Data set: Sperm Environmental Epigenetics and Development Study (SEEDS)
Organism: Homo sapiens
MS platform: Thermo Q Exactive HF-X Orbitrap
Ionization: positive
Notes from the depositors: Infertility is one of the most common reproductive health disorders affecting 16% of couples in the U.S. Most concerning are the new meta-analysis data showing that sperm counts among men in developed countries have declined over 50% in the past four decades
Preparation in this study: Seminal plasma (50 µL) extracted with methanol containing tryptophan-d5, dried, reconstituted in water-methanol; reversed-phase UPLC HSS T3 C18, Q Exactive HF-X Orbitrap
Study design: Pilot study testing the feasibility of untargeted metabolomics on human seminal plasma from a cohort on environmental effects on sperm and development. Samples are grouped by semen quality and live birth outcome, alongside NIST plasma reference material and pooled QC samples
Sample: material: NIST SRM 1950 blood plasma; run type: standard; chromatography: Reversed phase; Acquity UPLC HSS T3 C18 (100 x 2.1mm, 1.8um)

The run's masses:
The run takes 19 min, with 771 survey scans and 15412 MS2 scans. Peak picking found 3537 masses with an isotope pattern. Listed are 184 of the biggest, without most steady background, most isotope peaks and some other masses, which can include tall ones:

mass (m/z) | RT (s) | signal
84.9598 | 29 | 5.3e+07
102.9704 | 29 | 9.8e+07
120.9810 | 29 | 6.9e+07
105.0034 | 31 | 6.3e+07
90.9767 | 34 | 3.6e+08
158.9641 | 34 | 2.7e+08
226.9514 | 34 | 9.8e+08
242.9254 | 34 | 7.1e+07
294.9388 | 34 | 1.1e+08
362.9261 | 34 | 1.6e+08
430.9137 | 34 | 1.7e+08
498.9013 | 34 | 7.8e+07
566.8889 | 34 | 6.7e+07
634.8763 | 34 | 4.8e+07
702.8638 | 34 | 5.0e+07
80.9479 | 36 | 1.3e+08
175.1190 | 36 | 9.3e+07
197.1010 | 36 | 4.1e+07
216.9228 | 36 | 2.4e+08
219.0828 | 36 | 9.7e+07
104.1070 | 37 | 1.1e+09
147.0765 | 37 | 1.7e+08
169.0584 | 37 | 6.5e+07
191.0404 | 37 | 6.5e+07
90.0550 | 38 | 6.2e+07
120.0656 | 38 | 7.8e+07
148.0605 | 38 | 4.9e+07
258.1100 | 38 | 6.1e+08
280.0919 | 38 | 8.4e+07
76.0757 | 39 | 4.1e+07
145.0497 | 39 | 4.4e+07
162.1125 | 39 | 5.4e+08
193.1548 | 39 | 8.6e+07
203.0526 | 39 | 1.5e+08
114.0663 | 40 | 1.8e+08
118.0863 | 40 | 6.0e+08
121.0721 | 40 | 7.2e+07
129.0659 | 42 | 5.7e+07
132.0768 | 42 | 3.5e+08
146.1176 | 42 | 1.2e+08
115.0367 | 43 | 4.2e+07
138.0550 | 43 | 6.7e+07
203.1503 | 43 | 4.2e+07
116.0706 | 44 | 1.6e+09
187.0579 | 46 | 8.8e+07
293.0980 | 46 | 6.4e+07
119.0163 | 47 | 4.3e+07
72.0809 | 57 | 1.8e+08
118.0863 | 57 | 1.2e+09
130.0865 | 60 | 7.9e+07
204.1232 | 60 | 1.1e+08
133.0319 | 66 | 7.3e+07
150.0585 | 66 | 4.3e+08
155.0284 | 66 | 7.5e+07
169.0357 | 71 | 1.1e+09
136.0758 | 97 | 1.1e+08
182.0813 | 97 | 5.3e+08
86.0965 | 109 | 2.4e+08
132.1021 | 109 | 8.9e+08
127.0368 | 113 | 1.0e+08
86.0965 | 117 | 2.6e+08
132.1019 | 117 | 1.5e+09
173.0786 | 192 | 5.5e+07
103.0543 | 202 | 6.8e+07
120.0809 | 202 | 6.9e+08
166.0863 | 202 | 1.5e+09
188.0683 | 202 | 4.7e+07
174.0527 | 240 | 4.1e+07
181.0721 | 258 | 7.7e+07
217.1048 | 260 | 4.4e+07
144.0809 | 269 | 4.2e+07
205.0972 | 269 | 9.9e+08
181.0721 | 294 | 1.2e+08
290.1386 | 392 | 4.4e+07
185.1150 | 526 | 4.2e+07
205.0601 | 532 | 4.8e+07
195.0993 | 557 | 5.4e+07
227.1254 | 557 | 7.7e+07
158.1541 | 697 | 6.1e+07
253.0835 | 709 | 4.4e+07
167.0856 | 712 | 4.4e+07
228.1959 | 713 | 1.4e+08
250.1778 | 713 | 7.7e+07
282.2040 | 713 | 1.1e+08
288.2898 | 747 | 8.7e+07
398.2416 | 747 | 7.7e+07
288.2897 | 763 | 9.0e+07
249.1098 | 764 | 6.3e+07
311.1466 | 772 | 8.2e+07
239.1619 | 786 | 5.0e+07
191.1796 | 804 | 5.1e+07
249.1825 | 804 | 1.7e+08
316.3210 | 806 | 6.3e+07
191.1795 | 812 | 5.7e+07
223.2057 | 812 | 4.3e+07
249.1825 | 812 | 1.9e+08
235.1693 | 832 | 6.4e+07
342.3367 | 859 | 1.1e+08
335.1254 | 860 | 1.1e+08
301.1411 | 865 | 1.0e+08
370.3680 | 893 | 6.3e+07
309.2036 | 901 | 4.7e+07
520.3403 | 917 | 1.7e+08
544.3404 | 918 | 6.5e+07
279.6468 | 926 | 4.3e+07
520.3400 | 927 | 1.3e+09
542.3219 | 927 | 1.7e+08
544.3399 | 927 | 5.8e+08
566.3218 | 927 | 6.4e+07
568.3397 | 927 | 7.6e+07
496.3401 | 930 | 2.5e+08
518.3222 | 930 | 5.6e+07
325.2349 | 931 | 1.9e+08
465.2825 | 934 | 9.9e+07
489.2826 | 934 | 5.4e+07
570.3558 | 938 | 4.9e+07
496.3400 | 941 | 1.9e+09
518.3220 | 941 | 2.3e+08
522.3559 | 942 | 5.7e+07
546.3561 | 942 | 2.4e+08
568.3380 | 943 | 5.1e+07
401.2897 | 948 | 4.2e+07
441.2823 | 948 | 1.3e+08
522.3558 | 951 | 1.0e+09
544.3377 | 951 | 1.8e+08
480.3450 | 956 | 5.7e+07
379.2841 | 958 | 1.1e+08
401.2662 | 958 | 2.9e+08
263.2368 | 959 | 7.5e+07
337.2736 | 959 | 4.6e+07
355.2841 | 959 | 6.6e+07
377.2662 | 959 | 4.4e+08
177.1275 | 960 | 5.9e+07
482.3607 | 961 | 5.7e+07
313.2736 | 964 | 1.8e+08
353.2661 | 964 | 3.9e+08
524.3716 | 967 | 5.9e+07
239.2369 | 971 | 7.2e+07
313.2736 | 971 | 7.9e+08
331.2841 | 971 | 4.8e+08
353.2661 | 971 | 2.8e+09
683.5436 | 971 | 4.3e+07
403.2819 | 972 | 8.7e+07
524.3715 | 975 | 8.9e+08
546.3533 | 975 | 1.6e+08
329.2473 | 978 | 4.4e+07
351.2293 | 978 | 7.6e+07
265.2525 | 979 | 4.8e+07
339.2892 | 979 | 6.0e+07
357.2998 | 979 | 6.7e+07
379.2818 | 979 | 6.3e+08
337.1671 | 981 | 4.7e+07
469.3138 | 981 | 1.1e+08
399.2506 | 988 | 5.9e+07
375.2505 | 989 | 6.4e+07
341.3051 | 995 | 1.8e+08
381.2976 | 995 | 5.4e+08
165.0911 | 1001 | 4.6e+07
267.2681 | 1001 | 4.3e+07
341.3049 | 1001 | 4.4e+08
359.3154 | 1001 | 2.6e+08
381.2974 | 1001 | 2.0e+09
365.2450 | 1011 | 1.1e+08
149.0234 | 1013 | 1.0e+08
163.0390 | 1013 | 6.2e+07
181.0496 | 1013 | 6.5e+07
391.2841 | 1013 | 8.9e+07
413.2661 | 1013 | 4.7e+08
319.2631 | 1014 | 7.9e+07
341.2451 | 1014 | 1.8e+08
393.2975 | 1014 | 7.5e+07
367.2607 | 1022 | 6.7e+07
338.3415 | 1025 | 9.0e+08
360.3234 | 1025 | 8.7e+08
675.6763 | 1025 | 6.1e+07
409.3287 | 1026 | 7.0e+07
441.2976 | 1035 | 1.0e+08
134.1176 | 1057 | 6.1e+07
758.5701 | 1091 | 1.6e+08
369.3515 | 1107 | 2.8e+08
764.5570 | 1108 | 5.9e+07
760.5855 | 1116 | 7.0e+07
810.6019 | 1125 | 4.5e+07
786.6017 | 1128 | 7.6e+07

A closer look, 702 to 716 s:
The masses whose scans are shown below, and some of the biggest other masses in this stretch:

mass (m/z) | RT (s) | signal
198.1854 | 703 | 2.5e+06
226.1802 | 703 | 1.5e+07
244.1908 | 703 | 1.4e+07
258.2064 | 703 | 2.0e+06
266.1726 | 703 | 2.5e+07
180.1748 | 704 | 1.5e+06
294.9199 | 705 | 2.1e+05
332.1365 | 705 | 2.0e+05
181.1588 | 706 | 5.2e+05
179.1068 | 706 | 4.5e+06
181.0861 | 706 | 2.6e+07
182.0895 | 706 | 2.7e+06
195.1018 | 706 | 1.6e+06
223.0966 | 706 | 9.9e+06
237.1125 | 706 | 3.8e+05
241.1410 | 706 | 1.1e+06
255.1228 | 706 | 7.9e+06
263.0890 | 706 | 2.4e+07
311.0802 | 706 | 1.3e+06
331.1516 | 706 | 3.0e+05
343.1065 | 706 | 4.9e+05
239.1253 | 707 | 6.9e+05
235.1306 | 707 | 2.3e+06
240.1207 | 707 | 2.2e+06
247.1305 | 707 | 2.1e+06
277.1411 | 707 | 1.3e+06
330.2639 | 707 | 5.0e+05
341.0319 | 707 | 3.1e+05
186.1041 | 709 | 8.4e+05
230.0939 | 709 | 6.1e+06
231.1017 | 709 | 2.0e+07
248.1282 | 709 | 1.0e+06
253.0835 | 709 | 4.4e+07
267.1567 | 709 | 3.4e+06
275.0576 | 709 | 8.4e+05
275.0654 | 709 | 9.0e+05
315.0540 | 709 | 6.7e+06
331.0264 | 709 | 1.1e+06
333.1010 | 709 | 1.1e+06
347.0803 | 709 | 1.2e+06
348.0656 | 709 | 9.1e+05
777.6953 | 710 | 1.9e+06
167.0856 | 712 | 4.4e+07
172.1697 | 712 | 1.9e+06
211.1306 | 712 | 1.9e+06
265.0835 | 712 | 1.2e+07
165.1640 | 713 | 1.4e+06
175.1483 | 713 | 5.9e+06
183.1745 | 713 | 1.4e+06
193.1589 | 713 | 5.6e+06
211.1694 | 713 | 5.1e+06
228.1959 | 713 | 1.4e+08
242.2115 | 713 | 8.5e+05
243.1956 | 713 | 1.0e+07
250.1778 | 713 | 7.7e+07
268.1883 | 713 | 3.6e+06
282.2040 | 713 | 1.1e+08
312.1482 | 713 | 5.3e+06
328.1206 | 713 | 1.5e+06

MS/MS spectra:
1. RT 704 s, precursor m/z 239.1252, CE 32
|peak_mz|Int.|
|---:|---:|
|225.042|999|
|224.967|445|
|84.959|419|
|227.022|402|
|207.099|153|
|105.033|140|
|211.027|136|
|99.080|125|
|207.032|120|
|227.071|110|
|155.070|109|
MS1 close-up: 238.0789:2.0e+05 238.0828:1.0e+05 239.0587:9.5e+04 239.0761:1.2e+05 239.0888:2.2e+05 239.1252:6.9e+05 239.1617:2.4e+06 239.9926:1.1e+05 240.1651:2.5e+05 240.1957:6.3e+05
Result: Reads as siloxane background ion. Estimated probability 0.95. The spectrum may be mixed.

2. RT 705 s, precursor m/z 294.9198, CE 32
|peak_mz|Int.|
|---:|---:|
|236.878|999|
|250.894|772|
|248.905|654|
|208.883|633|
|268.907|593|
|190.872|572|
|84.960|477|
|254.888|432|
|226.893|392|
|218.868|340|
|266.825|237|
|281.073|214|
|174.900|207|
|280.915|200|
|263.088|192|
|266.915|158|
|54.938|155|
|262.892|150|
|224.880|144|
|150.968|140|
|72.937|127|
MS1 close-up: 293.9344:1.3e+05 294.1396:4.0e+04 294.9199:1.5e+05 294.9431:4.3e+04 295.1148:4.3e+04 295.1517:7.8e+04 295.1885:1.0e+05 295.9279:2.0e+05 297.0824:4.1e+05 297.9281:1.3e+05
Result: Reads as inorganic or metal-containing ion. Estimated probability 0.80. The spectrum may be mixed.

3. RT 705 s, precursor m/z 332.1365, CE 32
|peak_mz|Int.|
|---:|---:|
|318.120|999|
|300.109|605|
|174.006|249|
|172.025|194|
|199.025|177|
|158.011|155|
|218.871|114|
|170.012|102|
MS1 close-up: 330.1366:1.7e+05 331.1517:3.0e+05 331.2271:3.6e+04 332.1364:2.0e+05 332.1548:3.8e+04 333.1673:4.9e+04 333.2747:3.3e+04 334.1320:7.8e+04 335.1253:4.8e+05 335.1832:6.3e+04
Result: Not annotated.

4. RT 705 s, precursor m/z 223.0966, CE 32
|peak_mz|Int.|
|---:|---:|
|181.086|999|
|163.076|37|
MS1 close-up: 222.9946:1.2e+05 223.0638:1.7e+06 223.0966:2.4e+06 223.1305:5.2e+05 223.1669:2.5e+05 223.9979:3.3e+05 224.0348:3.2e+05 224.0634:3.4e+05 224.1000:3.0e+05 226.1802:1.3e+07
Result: The ion is C12H15O4+. Estimated probability 1.00. The spectrum may be mixed.

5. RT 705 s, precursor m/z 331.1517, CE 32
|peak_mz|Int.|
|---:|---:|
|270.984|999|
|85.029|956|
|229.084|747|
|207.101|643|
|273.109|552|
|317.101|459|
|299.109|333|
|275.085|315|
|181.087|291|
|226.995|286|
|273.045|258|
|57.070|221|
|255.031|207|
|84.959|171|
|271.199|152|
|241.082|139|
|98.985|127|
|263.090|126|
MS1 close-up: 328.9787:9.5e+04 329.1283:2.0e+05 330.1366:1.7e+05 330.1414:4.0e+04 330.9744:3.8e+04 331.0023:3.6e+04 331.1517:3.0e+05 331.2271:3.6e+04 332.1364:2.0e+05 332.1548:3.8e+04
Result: Mass differences fit C5H8 to 263.090. Low-mass fragments fit 85.029 C4H5O2+, 57.070 C4H9+.

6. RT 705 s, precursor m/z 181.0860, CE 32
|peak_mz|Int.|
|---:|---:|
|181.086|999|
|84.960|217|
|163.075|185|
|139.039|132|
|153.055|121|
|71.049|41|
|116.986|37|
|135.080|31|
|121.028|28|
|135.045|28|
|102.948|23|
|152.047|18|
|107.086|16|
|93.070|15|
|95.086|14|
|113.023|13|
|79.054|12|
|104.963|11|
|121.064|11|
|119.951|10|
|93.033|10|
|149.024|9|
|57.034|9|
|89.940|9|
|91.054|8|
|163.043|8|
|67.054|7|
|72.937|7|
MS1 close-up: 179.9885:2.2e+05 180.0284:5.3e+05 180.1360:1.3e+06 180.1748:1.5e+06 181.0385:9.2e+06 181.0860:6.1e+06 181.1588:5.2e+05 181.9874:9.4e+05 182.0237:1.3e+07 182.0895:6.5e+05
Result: The ion is C10H13O3+. May be an in-source fragment. Estimated probability 1.00. The spectrum may be mixed.

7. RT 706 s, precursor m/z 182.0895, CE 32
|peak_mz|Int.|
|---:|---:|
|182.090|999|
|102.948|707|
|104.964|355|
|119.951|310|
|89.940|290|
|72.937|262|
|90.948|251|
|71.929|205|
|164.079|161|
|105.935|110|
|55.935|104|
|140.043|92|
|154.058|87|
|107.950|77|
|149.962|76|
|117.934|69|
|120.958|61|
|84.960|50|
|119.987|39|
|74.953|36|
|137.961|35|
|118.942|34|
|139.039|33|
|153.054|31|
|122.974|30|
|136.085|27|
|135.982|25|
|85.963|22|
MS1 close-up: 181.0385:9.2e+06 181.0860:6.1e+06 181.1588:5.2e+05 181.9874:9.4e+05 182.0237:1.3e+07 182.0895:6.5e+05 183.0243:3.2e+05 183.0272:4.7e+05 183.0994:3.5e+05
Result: The ion is C10H13O3+. The selected precursor is its M+1 isotope peak. The spectrum may be mixed.

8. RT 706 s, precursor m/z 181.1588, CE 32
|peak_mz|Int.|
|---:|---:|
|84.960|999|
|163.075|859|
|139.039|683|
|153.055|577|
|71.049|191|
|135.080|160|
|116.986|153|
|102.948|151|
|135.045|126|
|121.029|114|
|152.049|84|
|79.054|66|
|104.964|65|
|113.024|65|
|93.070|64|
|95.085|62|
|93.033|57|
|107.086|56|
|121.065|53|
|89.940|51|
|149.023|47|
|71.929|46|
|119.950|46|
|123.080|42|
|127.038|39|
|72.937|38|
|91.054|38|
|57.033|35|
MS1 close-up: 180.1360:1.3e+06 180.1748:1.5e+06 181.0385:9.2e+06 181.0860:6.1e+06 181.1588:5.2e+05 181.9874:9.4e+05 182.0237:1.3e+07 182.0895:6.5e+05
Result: Tentative composition C12H21O+. This ion alone may not settle the call. The spectrum may be mixed.

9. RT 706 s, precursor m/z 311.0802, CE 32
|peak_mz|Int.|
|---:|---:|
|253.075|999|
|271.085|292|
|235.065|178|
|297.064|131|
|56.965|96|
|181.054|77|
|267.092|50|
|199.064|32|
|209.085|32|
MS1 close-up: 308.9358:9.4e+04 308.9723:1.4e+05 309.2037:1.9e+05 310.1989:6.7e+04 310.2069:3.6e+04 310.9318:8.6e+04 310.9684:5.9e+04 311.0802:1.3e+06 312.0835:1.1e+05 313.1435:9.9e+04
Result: Reads as metal adduct ion. Estimated probability 0.79.

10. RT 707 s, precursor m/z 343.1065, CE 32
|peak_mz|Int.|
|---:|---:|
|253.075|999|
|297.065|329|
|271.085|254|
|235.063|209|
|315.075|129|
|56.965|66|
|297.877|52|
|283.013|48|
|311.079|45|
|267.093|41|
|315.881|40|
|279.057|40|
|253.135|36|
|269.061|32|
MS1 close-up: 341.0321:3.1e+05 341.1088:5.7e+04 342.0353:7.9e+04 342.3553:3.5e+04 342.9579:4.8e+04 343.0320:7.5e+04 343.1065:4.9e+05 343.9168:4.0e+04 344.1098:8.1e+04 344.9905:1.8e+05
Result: Mass differences fit C2H4 to 315.075, C2H6O to 297.065.

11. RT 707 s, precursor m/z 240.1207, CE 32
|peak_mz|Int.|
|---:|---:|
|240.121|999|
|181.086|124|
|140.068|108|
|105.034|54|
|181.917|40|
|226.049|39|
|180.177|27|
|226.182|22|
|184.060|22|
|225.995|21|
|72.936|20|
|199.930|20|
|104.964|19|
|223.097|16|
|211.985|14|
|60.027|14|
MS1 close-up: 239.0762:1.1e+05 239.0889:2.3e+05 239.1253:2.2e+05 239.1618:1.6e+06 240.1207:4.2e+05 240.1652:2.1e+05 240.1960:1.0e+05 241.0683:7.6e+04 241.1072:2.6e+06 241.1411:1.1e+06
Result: C10H19NNaO4+; most likely C10H19NO4 as [M+Na]+. No structure assigned. Estimated probability 0.95.

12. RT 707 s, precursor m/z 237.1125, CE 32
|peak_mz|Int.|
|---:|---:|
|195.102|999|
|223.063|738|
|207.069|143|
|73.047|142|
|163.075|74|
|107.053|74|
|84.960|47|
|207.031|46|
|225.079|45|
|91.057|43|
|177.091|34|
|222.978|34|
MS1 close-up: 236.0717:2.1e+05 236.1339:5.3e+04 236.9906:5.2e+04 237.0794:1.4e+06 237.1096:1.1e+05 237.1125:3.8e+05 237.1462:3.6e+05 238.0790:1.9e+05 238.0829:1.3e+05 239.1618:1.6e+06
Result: The ion is C13H17O4+. This ion alone may not settle the call. The spectrum may be mixed.

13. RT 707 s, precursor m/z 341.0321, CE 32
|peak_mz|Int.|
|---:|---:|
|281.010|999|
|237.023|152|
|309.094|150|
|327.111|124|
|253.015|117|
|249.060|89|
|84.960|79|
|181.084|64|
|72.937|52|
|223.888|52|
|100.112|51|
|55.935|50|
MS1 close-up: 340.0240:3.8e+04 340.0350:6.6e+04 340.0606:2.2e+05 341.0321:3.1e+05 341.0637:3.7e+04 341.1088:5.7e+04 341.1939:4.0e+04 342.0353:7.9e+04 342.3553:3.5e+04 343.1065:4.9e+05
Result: Mass differences fit C2H4O2 to 281.010. Low-mass fragments fit 100.112 C6H14N+.

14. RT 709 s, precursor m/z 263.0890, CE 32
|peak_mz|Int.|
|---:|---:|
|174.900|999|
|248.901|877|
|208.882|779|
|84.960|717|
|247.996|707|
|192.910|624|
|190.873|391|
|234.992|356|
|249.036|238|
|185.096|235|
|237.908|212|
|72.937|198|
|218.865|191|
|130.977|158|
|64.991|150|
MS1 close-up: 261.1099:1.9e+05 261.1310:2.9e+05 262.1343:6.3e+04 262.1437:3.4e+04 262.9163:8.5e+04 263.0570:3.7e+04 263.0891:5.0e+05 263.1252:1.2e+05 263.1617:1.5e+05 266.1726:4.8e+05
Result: The ion is C12H16NaO5+. A better scan would help confirm this. Much of the strong signal is not assigned to this ion.

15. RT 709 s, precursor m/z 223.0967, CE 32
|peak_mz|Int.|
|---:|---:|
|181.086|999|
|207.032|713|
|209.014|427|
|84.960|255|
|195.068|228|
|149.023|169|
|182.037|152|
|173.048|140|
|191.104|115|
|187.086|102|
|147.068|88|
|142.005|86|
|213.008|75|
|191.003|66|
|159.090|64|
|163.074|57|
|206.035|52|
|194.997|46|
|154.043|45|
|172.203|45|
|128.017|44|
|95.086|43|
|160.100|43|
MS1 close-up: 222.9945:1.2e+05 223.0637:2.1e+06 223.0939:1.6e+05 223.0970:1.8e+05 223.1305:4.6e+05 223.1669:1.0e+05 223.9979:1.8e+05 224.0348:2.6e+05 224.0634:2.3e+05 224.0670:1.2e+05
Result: C12H15O4+; most likely C12H14O4 as [M+H]+. No structure assigned. The spectrum may be mixed.

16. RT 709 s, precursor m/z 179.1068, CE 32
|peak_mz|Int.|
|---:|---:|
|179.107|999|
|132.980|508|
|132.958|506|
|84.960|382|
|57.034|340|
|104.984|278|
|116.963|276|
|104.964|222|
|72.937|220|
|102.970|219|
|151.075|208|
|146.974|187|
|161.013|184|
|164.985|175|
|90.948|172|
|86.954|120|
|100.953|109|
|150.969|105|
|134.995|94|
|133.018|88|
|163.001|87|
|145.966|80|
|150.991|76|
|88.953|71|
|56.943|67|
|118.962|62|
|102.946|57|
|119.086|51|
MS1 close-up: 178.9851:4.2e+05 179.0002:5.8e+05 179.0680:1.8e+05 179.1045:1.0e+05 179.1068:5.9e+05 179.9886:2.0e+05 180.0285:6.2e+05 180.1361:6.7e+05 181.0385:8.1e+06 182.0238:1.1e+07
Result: The ion is C11H15O2+. A better scan would help confirm this. Much of the strong signal is not assigned to this ion. The spectrum may be mixed.

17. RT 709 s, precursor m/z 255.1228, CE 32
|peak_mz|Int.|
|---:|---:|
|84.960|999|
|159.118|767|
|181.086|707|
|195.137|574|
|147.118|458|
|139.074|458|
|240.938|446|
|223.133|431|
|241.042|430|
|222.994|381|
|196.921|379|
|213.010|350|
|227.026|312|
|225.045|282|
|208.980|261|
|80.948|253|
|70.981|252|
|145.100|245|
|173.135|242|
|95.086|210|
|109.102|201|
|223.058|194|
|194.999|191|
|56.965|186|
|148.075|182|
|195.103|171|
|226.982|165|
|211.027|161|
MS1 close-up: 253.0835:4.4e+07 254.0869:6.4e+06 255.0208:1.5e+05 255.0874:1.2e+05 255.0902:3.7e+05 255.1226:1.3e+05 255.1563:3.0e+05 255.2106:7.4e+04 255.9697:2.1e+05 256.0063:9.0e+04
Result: The ion is C13H19O5+. A better scan would help confirm this. The spectrum may be mixed.

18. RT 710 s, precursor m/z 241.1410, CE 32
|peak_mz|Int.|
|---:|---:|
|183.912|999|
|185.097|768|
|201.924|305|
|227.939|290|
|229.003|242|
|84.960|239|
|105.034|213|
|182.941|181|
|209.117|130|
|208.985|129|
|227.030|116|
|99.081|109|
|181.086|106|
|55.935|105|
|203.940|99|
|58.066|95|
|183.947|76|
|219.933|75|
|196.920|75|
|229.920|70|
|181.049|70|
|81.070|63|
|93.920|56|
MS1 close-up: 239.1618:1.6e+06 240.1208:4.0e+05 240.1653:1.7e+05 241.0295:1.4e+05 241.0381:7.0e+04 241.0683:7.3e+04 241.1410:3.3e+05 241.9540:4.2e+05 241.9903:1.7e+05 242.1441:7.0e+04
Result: Low-mass fragments fit 99.081 C6H11O+, 58.066 C3H8N+. The spectrum may be mixed.

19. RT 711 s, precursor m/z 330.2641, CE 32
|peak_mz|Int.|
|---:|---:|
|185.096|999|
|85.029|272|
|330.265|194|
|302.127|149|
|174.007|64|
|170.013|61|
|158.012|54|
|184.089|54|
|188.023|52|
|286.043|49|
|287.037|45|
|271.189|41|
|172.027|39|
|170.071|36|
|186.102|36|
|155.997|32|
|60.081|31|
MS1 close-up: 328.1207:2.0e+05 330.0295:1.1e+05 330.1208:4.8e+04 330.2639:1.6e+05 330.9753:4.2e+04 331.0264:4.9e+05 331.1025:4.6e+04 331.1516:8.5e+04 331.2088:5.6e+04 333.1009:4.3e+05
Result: The ion is C18H36NO4+. A better scan would help confirm this. Much of the strong signal is not assigned to this ion. The spectrum may be mixed.

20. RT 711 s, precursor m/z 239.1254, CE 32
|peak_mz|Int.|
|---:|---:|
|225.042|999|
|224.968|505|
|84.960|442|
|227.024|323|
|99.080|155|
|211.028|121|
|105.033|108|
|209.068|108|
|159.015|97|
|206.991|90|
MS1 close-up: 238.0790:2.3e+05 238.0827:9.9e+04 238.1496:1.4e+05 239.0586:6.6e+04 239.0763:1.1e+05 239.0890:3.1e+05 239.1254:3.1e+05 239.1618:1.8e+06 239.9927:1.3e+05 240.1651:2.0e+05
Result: Reads as siloxane background ion. Estimated probability 0.95. The spectrum may be mixed.

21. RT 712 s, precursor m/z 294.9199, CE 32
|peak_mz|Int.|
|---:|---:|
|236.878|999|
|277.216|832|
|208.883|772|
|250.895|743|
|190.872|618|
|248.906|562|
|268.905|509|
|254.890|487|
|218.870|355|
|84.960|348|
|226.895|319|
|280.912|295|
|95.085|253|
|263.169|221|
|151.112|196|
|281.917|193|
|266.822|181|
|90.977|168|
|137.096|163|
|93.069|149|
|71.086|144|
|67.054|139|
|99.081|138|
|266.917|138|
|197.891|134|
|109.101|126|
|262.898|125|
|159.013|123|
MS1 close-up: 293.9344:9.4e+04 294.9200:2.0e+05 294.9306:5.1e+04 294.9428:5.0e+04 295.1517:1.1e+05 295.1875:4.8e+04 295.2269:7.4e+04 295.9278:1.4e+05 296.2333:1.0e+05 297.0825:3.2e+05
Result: Reads as inorganic or metal-containing ion. A better scan would help confirm this. Estimated probability 0.78. The spectrum may be mixed.

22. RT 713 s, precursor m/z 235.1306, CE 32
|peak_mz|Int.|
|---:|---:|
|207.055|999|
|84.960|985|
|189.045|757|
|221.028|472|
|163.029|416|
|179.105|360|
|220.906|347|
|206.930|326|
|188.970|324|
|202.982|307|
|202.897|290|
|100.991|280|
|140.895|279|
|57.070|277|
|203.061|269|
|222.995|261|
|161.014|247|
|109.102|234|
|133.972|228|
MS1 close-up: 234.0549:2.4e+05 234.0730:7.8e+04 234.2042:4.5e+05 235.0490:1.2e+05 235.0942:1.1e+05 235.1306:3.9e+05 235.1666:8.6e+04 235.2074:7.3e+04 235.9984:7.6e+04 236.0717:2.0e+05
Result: Tentative composition C12H20NaO3+. This spectrum alone may not be enough to confirm it. The spectrum may be mixed.

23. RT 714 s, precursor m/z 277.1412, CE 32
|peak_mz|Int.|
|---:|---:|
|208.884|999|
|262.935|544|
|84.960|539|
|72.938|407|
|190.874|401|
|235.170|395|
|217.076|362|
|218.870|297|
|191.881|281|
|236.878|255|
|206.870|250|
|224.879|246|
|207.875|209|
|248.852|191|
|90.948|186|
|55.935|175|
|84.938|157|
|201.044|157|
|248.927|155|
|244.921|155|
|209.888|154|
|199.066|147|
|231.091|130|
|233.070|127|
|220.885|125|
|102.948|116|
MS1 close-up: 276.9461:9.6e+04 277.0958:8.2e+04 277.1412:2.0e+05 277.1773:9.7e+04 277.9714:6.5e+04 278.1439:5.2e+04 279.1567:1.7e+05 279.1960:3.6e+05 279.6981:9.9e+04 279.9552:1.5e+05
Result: Reads as inorganic or metal-containing ion. Estimated probability 0.80. The spectrum may be mixed.

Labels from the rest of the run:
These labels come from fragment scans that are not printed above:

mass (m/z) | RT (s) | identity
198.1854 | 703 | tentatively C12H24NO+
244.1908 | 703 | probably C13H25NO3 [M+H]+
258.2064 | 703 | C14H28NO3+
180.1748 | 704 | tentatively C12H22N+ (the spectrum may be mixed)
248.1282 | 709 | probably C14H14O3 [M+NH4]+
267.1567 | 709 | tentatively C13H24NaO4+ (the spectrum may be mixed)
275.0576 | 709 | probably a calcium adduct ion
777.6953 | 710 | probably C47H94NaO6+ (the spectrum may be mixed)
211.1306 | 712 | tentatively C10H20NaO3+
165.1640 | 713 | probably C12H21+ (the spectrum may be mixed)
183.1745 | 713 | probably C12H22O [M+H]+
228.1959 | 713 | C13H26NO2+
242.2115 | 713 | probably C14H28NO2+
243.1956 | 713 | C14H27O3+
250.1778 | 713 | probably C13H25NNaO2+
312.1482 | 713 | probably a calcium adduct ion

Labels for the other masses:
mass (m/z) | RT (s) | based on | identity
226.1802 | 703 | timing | probably [M+H-H2O]+ of the molecule that gives 244.1908 (C13H25NO3)
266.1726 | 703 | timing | probably [M+Na]+ of the molecule that gives 244.1908 (C13H25NO3)
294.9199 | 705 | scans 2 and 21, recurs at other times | probably an inorganic or metal-containing ion (perhaps background, or a peak's tail)
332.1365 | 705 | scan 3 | unassigned
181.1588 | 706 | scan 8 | tentatively C12H21O+ (the spectrum may be mixed)
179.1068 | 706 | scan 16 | probably C11H15O2+ (the spectrum may be mixed)
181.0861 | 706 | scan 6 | C10H13O3+ (the spectrum may be mixed)
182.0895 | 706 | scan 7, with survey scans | probably an isotope peak of 181.0861
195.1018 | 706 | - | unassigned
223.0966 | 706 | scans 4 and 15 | probably C12H14O4 [M+H]+ (the spectrum may be mixed)
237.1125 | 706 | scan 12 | probably C13H17O4+ (the spectrum may be mixed)
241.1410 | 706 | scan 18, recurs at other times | unassigned (perhaps background, or a peak's tail)
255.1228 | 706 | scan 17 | probably C13H19O5+ (the spectrum may be mixed)
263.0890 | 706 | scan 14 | probably C12H16NaO5+ (the spectrum may be mixed)
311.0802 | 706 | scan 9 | probably a metal adduct ion
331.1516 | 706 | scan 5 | unassigned
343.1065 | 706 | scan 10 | unassigned
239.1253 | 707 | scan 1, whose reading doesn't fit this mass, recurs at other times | unassigned (perhaps background, or a peak's tail)
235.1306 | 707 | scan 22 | tentatively C12H20NaO3+ (the spectrum may be mixed)
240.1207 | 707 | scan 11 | probably C10H19NO4 [M+Na]+
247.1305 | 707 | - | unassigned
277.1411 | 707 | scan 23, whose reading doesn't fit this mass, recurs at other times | unassigned (perhaps background, or a peak's tail)
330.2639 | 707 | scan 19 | probably C18H36NO4+ (the spectrum may be mixed)
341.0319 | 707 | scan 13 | unassigned
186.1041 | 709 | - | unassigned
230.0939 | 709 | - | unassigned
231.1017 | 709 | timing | probably [M+H]+ of the molecule that gives 248.1282 (C14H14O3)
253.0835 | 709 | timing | probably [M+Na]+ of the molecule that gives 248.1282 (C14H14O3)
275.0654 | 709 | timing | probably [M+2Na-H]+ of the molecule that gives 248.1282 (C14H14O3)
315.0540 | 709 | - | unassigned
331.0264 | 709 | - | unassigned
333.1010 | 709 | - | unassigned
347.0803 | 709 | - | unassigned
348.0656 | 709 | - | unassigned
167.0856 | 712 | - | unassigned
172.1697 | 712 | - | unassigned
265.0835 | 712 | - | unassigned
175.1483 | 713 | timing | probably [M+H-2H2O]+ of the molecule that gives 228.1959 (C13H22O2)
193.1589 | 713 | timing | probably [M+H-H2O]+ of the molecule that gives 228.1959 (C13H22O2)
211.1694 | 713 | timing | probably [M+H]+ of the molecule that gives 228.1959 (C13H22O2)
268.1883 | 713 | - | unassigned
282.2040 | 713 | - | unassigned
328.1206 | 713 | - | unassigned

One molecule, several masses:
- At 703 s, 3 masses probably come from one molecule, C13H25NO3: 244.1908 [M+H]+, 266.1726 [M+Na]+ and 226.1802 [M+H-H2O]+.
- At 709 s, 4 masses probably come from one molecule, C14H14O3: 248.1282 [M+NH4]+, 231.1017 [M+H]+, 253.0835 [M+Na]+ and 275.0654 [M+2Na-H]+.
- At 713 s, 4 masses probably come from one molecule, C13H22O2: 228.1959 [M+NH4]+, 211.1694 [M+H]+, 193.1589 [M+H-H2O]+ and 175.1483 [M+H-2H2O]+.